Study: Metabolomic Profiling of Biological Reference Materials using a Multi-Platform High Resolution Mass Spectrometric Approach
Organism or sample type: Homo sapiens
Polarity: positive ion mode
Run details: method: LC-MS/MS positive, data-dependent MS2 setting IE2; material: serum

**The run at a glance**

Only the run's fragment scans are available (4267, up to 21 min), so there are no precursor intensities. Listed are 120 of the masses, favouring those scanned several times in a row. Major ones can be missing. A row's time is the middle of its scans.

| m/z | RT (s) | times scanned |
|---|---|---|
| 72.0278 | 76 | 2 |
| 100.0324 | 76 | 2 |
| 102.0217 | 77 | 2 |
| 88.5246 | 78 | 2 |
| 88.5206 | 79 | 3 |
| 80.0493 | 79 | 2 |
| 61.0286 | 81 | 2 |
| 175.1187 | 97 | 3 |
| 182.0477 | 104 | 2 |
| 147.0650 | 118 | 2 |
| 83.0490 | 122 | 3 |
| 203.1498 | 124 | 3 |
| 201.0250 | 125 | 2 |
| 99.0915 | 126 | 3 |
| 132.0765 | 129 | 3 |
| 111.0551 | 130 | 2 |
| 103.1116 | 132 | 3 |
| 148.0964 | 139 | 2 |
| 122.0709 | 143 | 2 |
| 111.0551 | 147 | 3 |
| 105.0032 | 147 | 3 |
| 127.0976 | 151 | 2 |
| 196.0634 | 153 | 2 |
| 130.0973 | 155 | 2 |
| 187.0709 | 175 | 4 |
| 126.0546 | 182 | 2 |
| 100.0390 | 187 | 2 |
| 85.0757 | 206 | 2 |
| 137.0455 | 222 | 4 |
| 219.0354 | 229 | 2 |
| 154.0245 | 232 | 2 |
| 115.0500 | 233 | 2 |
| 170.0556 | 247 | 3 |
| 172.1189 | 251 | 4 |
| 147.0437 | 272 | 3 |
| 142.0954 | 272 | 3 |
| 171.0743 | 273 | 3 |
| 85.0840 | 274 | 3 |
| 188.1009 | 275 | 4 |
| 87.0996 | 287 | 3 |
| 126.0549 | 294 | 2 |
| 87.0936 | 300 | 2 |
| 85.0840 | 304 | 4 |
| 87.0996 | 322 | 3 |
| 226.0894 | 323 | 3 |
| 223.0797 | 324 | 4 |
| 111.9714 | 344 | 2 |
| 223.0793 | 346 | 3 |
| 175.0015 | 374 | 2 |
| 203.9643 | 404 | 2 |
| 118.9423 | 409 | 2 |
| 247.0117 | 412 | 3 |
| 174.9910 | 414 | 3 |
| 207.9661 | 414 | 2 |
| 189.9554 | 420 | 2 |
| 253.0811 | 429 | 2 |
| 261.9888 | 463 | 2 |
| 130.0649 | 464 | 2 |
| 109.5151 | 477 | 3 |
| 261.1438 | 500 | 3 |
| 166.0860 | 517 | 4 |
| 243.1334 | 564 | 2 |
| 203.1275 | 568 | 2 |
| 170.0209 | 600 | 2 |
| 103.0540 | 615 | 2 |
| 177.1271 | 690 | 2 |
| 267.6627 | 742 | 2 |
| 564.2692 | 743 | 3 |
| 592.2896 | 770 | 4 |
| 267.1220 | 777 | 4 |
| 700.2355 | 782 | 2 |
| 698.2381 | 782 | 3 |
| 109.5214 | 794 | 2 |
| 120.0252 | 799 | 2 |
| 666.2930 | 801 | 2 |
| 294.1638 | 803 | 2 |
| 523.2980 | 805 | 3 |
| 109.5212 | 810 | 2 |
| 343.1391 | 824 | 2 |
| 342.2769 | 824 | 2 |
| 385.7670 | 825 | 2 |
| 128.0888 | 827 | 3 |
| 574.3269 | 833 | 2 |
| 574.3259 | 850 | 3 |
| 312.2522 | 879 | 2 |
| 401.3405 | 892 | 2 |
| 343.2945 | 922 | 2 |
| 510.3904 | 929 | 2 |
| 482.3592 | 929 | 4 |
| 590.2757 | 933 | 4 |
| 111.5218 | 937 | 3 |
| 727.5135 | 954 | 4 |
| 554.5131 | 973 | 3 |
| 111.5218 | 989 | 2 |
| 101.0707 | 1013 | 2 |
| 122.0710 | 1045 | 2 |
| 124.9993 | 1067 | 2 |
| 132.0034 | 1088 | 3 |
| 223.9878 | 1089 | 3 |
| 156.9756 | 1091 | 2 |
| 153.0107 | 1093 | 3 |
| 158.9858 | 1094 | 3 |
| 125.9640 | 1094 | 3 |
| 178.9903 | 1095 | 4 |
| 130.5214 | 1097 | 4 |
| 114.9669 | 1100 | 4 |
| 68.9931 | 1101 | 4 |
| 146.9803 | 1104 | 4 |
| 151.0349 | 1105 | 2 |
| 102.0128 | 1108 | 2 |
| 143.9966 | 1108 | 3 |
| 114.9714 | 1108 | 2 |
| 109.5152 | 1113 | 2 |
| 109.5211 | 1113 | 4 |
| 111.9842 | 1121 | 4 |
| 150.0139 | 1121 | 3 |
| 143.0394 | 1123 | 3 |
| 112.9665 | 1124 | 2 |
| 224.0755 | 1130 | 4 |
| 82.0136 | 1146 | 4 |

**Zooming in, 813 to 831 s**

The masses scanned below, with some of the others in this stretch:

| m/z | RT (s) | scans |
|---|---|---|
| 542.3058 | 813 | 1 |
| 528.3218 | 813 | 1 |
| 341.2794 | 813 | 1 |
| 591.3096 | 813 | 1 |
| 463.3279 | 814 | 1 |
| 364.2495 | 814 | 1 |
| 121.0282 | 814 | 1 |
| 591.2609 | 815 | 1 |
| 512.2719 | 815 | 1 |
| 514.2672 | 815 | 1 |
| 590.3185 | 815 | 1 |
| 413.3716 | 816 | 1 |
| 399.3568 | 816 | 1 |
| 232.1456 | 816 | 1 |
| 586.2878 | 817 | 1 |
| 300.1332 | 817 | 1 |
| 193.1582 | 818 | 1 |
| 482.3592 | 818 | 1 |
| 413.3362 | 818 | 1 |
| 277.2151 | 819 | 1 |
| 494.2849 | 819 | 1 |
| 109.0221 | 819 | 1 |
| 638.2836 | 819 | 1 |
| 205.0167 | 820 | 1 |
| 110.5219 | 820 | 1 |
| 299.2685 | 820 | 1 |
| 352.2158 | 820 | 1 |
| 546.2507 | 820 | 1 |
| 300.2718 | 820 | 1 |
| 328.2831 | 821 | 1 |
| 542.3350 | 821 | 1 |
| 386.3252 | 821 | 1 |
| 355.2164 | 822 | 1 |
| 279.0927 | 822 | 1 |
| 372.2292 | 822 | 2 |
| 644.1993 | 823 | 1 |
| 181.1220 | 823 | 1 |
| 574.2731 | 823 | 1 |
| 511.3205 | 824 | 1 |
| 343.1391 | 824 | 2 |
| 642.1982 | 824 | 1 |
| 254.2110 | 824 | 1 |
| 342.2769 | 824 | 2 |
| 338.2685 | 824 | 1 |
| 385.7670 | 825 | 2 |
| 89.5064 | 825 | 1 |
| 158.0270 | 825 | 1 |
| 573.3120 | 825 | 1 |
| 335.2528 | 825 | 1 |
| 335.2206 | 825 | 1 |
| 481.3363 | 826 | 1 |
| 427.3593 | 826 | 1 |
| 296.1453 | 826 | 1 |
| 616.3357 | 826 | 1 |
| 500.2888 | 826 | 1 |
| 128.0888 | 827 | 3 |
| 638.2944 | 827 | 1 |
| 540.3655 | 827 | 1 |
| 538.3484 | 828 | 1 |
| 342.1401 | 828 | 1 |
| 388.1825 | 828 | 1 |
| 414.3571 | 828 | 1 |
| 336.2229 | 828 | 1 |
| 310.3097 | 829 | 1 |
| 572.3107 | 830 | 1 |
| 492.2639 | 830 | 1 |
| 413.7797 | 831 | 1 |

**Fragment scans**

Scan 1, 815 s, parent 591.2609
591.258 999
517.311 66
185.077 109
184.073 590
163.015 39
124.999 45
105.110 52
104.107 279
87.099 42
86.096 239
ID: Low-mass fragments fit 104.107 C5H14NO+, 86.096 C5H12N+.

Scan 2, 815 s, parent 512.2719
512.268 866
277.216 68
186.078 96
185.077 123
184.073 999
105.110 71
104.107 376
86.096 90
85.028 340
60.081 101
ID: Low-mass fragments fit 104.107 C5H14NO+, 86.096 C5H12N+, 85.028 C4H5O2+, 60.081 C3H10N+.

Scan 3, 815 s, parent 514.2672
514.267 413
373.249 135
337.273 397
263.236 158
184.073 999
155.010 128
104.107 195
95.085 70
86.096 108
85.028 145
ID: Losses from the precursor: C2H8NO4P to 373.249. Low-mass fragments fit 104.107 C5H14NO+, 95.085 C7H11+, 86.096 C5H12N+, 85.028 C4H5O2+.

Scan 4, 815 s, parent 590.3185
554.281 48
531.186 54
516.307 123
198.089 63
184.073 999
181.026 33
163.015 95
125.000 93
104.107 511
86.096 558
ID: The ion is C30H50NNaO7P+. Class: Glycerophospholipids.
Peak formulas, by exact mass: 86.096 C5H12N+; 104.107 C5H14NO+

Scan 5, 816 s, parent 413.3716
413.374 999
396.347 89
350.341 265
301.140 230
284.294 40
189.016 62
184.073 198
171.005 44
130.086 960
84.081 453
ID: Tentatively Lys-C18:0, CCCCCCCCCCCCCCCCCC(=O)NC(CCCCN)C(=O)O or a related isomer (C24H48N2O3, [M+H]+). Class: Carboxylic acids and derivatives.
Peak formulas, by exact mass: 84.081 C5H10N+; 130.086 C6H12NO2+; 284.294 C18H38NO+ (C6H11NO2 lost); 350.341 C23H44NO+ (CH5NO2 lost); 396.347 C24H46NO3+ (NH3 lost); 413.374 C24H49N2O3+ precursor
Candidates for C24H48N2O3 [M+H]+, with the chance of each: Lys-C18:0, CCCCCCCCCCCCCCCCCC(=O)NC(CCCCN)C(=O)O, p=29%; 2-amino-6-(octadecanoylamino)hexanoic acid, CCCCCCCCCCCCCCCCCC(=O)NCCCCC(N)C(=O)O, p=7%; something else, p=64%

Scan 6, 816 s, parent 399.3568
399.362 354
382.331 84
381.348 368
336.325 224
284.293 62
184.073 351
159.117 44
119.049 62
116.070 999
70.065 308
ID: Low-mass fragments fit 116.070 C5H10NO2+, 70.065 C4H8N+.

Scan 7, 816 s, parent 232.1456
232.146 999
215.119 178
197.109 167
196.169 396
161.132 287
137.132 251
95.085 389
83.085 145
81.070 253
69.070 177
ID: Tentative formulas, best first: C12H23ClNO+, score 0.10. Losses from the precursor: NH3 to 215.119, H2O + NH3 to 197.109, HCl to 196.169. Low-mass fragments fit 161.132 C12H17+, 137.132 C10H17+, 95.085 C7H11+, 83.085 C6H11+, 81.070 C6H9+, 69.070 C5H9+.

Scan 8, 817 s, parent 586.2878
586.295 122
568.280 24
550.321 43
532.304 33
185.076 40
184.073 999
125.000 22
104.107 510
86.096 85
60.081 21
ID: Tentative formulas, best first: C32H41N3NaO6+, score 0.10. Low-mass fragments fit 104.107 C5H14NO+, 86.096 C5H12N+.

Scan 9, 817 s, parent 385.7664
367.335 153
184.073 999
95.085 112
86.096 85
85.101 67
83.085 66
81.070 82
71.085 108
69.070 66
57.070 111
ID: Low-mass fragments fit 95.085 C7H11+, 86.096 C5H12N+, 85.101 C6H13+, 83.085 C6H11+, 81.070 C6H9+, 71.085 C5H11+, 69.070 C5H9+, 57.070 C4H9+.

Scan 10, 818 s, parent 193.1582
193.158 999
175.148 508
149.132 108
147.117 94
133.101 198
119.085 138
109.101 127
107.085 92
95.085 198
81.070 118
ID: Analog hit: 12-Hydroxy lauric acid | O=C(O)CCCCCCCCCCCO | [M+H-2H2O]+ | delta +12.0000 | +C. That gives C13H21O+.
Peak formulas, by exact mass: 81.070 C6H9+ (C7H12O lost); 95.085 C7H11+ (C6H10O lost); 107.085 C8H11+ (C5H10O lost); 109.101 C8H13+ (C5H8O lost); 119.085 C9H11+ (C4H10O lost); 133.101 C10H13+ (C3H8O lost); 147.117 C11H15+ (C2H6O lost); 149.132 C11H17+ (C2H4O lost); 175.148 C13H19+ (H2O lost); 193.158 C13H21O+ precursor

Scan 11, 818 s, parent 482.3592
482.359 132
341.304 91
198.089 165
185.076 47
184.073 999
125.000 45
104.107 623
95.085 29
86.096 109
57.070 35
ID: Likely the lipid LPC O-16:0 (C24H52NO6P, [M+H]+).
Peak formulas, by exact mass: 86.096 C5H12N+; 104.107 C5H14NO+; 125.000 C2H6O4P+; 184.073 C5H15NO4P+; 198.089 C6H17NO4P+; 341.304 C21H41O3+; 482.359 C24H53NO6P+ precursor

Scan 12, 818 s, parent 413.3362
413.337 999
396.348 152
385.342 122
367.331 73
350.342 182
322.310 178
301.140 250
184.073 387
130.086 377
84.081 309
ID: Losses from the precursor: CO to 385.342, CH2O2 to 367.331. Low-mass fragments fit 130.086 C6H12NO2+, 84.081 C5H10N+.

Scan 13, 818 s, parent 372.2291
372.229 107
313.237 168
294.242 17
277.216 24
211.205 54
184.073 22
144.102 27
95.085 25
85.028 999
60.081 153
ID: Tentative formulas, best first: C19H35NO4P+, score 0.58. Top candidate: [M+H]+ of C19H34NO4P. Under C19H35NO4P+: assigned ions: 211.205 C14H27O+, 60.081 C3H10N+.

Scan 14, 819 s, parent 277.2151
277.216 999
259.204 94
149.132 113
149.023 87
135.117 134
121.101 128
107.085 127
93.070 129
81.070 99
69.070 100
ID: The ion is C18H29O2+.
Peak formulas, by exact mass: 69.070 C5H9+; 81.070 C6H9+ (C12H20O2 lost); 93.070 C7H9+ (C11H20O2 lost); 107.085 C8H11+ (C10H18O2 lost); 121.101 C9H13+ (C9H16O2 lost); 135.117 C10H15+ (C8H14O2 lost); 149.132 C11H17+ (C7H12O2 lost); 277.216 C18H29O2+ precursor

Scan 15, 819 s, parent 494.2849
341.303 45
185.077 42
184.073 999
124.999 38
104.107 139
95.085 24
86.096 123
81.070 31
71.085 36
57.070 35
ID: C23H45NO8P+; most likely C23H44NO8P as [M+H]+. No structure assigned. Class: Glycerophospholipids.
Peak formulas, by exact mass: 86.096 C5H12N+; 104.107 C5H14NO+; 184.073 C5H15NO4P+; 341.303 C21H41O3+ (C2H4NO5P lost)

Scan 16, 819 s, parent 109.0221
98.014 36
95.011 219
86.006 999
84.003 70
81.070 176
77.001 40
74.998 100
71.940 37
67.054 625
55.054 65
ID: No annotation.

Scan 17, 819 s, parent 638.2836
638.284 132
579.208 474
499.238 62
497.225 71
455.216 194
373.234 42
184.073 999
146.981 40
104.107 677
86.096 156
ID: Low-mass fragments fit 104.107 C5H14NO+, 86.096 C5H12N+.

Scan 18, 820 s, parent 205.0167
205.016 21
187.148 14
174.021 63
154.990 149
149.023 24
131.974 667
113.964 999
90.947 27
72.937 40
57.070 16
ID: Reads as inorganic or metal-containing ion.

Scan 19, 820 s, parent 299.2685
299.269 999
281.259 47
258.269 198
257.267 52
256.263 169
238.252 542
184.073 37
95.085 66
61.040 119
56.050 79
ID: The ion is C17H35N2O2+.
Peak formulas, by exact mass: 56.050 C3H6N+; 95.085 C7H11+; 238.252 C16H32N+ (CH3NO2 lost); 256.263 C16H34NO+ (HNCO lost); 281.259 C17H33N2O+ (H2O lost); 299.269 C17H35N2O2+ precursor

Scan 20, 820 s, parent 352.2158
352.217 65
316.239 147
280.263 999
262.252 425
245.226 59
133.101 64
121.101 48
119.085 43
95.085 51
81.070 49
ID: Best ion formula, uncertain: C18H36Cl2NO+. Another ion of the same compound would help confirm this. Much of the strong signal is not assigned to this ion.

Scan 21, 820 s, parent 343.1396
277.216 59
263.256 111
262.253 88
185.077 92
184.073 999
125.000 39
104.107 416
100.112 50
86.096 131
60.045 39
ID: Tentative formulas, best first: C17H19N4O4+, score 0.40. Low-mass fragments fit 104.107 C5H14NO+, 100.112 C6H14N+, 86.096 C5H12N+.

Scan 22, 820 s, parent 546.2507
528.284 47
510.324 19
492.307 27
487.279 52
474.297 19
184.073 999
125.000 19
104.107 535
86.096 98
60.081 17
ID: Low-mass fragments fit 104.107 C5H14NO+, 86.096 C5H12N+.

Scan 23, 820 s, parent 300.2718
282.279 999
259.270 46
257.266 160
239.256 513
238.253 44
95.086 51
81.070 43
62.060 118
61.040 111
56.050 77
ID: The ion is C17H35N2O2+. The selected precursor is its M+1 isotope peak.

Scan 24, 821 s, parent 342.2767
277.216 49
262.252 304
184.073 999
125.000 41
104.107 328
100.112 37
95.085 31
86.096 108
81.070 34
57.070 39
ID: Low-mass fragments fit 104.107 C5H14NO+, 86.096 C5H12N+.

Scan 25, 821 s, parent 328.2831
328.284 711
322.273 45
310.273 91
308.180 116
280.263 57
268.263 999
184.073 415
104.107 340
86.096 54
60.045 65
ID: Losses from the precursor: C2H4O2 to 268.263. Low-mass fragments fit 104.107 C5H14NO+, 86.096 C5H12N+, 60.045 C2H6NO+.

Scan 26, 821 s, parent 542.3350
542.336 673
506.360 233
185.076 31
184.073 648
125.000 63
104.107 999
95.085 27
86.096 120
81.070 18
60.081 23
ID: Losses from the precursor: HCl to 506.360. Low-mass fragments fit 104.107 C5H14NO+, 86.096 C5H12N+.

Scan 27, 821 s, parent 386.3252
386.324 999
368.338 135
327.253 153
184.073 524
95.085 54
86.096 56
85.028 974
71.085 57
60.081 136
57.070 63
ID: CAR 15:0, C22H43NO4, [M+H]+; acylcarnitine by its class-specific fragments.
Peak formulas, by exact mass: 57.070 C4H9+; 60.081 C3H10N+; 71.085 C5H11+; 85.028 C4H5O2+; 86.096 C5H12N+; 95.085 C7H11+; 327.253 C19H35O4+ (C3H9N lost); 386.324 C22H44NO4+ precursor

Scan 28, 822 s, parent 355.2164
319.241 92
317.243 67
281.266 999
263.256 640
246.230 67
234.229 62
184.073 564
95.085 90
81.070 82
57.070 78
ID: Low-mass fragments fit 95.085 C7H11+, 81.070 C6H9+, 57.070 C4H9+.

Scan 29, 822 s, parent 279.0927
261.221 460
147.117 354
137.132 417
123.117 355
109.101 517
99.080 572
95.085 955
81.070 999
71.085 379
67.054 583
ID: The ion is C18H16OP+.

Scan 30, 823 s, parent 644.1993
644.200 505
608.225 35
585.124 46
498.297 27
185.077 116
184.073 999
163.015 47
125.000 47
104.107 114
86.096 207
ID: Low-mass fragments fit 104.107 C5H14NO+, 86.096 C5H12N+.

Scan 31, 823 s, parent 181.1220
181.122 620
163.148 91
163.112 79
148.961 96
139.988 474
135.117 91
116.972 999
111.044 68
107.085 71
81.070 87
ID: The ion is C11H17O2+. A better scan would help confirm this. Much of the strong signal is not assigned to this ion.

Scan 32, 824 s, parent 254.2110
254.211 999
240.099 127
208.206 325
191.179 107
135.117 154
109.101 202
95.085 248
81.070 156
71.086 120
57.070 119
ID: The ion is C15H28NO2+.
Peak formulas, by exact mass: 57.070 C4H9+ (C11H19NO2 lost); 71.086 C5H11+ (C10H17NO2 lost); 81.070 C6H9+ (C9H19NO2 lost); 95.085 C7H11+ (C8H17NO2 lost); 109.101 C8H13+ (C7H15NO2 lost); 135.117 C10H15+ (C5H13NO2 lost); 191.179 C14H23+ (CH5NO2 lost); 208.206 C14H26N+ (CH2O2 lost); 254.211 C15H28NO2+ precursor

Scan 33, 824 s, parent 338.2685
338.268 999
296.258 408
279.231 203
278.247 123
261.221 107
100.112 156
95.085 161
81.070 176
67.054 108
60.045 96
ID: The ion is C20H36NO3+.
Peak formulas, by exact mass: 60.045 C2H6NO+; 67.054 C5H7+; 81.070 C6H9+; 95.085 C7H11+; 100.112 C6H14N+; 261.221 C18H29O+ (C2H7NO2 lost); 278.247 C18H32NO+ (C2H4O2 lost); 279.231 C18H31O2+ (C2H5NO lost); 296.258 C18H34NO2+ (C2H2O lost); 338.268 C20H36NO3+ precursor

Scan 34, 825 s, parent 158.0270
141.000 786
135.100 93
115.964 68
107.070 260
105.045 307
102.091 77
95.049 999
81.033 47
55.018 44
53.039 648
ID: The ion is C6H8NO2S+. Class: Benzene and substituted derivatives.
Peak formulas, by exact mass: 53.039 C4H5+ (C2H3NO2S lost); 55.018 C3H3O+ (C3H5NOS lost); 81.033 C5H5O+ (CH3NOS lost); 95.049 C6H7O+ (HNOS lost); 141.000 C6H5O2S+ (NH3 lost)

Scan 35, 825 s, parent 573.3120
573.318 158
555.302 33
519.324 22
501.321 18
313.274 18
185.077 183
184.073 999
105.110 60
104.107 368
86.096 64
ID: Low-mass fragments fit 104.107 C5H14NO+, 86.096 C5H12N+.

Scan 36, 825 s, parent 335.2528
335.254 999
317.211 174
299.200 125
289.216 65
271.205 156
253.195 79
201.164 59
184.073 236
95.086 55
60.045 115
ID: Low-mass fragments fit 95.086 C7H11+, 60.045 C2H6NO+.

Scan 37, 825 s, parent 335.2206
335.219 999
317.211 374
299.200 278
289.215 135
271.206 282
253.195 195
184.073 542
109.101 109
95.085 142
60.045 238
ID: Losses from the precursor: H2O to 317.211, 2 H2O to 299.200, CH2O2 to 289.215, CH2O2 + H2O to 271.206. Low-mass fragments fit 109.101 C8H13+, 95.085 C7H11+, 60.045 C2H6NO+.

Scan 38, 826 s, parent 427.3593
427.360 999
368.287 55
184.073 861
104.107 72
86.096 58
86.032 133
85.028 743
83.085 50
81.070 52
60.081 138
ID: Low-mass fragments fit 104.107 C5H14NO+, 86.096 C5H12N+, 85.028 C4H5O2+, 83.085 C6H11+, 81.070 C6H9+, 60.081 C3H10N+.

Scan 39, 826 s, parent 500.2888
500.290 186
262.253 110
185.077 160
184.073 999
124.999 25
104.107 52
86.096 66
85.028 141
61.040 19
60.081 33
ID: Low-mass fragments fit 104.107 C5H14NO+, 86.096 C5H12N+, 85.028 C4H5O2+.

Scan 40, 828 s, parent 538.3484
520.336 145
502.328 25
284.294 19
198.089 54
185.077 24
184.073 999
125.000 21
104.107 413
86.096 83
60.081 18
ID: Lipid LPC 18:1;O (C26H52NO8P, [M+H]+); chains and positions are not fixed.
Peak formulas, by exact mass: 86.096 C5H12N+; 104.107 C5H14NO+; 184.073 C5H15NO4P+; 198.089 C6H17NO4P+

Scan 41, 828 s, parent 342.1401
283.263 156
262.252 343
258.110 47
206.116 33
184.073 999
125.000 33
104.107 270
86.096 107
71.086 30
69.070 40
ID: Low-mass fragments fit 104.107 C5H14NO+, 86.096 C5H12N+.

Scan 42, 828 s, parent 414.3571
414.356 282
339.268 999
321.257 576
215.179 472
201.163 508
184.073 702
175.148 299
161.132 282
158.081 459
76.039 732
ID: Low-mass fragments fit 161.132 C12H17+, 158.081 C7H12NO3+, 76.039 C2H6NO2+.

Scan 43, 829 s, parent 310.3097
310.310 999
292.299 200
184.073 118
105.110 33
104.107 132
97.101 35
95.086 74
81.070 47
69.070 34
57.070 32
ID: Losses from the precursor: H2O to 292.299. Low-mass fragments fit 104.107 C5H14NO+, 97.101 C7H13+, 95.086 C7H11+, 81.070 C6H9+, 69.070 C5H9+, 57.070 C4H9+.

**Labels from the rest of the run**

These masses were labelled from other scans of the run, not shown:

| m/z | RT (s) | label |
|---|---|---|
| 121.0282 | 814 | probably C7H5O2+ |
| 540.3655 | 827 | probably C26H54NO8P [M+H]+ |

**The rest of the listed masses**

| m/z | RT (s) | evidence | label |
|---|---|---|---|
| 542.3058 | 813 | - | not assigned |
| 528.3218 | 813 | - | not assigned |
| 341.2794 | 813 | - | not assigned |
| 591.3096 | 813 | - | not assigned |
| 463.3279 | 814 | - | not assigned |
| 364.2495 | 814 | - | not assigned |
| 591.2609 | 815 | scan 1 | not assigned |
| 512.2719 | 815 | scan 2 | not assigned |
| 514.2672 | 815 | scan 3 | not assigned |
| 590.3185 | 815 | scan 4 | C30H50NNaO7P+ |
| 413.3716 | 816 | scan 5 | tentatively Lys-C18:0 or an isomer, C24H48N2O3 [M+H]+ |
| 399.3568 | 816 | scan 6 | not assigned |
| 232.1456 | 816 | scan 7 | not assigned |
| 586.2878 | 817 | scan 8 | not assigned |
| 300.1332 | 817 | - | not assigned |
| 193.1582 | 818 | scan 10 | C13H21O+ |
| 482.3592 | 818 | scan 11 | likely LPC O-16:0, C24H52NO6P [M+H]+ |
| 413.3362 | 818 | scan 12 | not assigned |
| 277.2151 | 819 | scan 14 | C18H29O2+ |
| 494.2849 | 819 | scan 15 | probably C23H44NO8P [M+H]+ |
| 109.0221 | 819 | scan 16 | not assigned |
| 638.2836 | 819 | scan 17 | not assigned |
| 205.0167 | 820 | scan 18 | probably an inorganic or metal-containing ion |
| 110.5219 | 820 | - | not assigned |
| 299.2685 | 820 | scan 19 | C17H35N2O2+ |
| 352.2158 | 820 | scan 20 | tentatively C18H36Cl2NO+ (the spectrum may be mixed) |
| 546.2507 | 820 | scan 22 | not assigned |
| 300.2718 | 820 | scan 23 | perhaps an isotope peak of C17H35N2O2+ |
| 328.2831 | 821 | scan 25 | not assigned |
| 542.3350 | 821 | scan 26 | not assigned |
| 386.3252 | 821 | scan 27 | CAR 15:0, C22H43NO4 [M+H]+ |
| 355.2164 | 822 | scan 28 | not assigned |
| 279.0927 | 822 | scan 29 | probably C18H16OP+ |
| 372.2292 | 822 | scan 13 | not assigned |
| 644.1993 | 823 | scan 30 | not assigned |
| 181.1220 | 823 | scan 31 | probably C11H17O2+ (the spectrum may be mixed) |
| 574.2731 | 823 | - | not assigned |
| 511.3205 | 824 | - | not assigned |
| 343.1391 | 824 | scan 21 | not assigned |
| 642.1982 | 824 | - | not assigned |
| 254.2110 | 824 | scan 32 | C15H28NO2+ |
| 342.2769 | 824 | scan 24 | not assigned |
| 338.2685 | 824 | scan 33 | C20H36NO3+ |
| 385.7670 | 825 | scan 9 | not assigned |
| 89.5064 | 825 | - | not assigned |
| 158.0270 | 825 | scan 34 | C6H8NO2S+ |
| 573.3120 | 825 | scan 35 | not assigned |
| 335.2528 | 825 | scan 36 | not assigned |
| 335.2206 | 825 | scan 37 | not assigned |
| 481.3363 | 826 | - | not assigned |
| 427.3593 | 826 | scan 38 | not assigned |
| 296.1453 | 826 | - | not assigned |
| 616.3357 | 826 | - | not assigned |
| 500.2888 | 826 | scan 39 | not assigned |
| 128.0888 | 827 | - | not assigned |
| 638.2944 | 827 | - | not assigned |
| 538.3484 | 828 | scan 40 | LPC 18:1;O, C26H52NO8P [M+H]+ |
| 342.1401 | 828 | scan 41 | not assigned |
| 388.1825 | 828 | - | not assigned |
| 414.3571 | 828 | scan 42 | not assigned |
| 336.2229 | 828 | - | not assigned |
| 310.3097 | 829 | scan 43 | not assigned |
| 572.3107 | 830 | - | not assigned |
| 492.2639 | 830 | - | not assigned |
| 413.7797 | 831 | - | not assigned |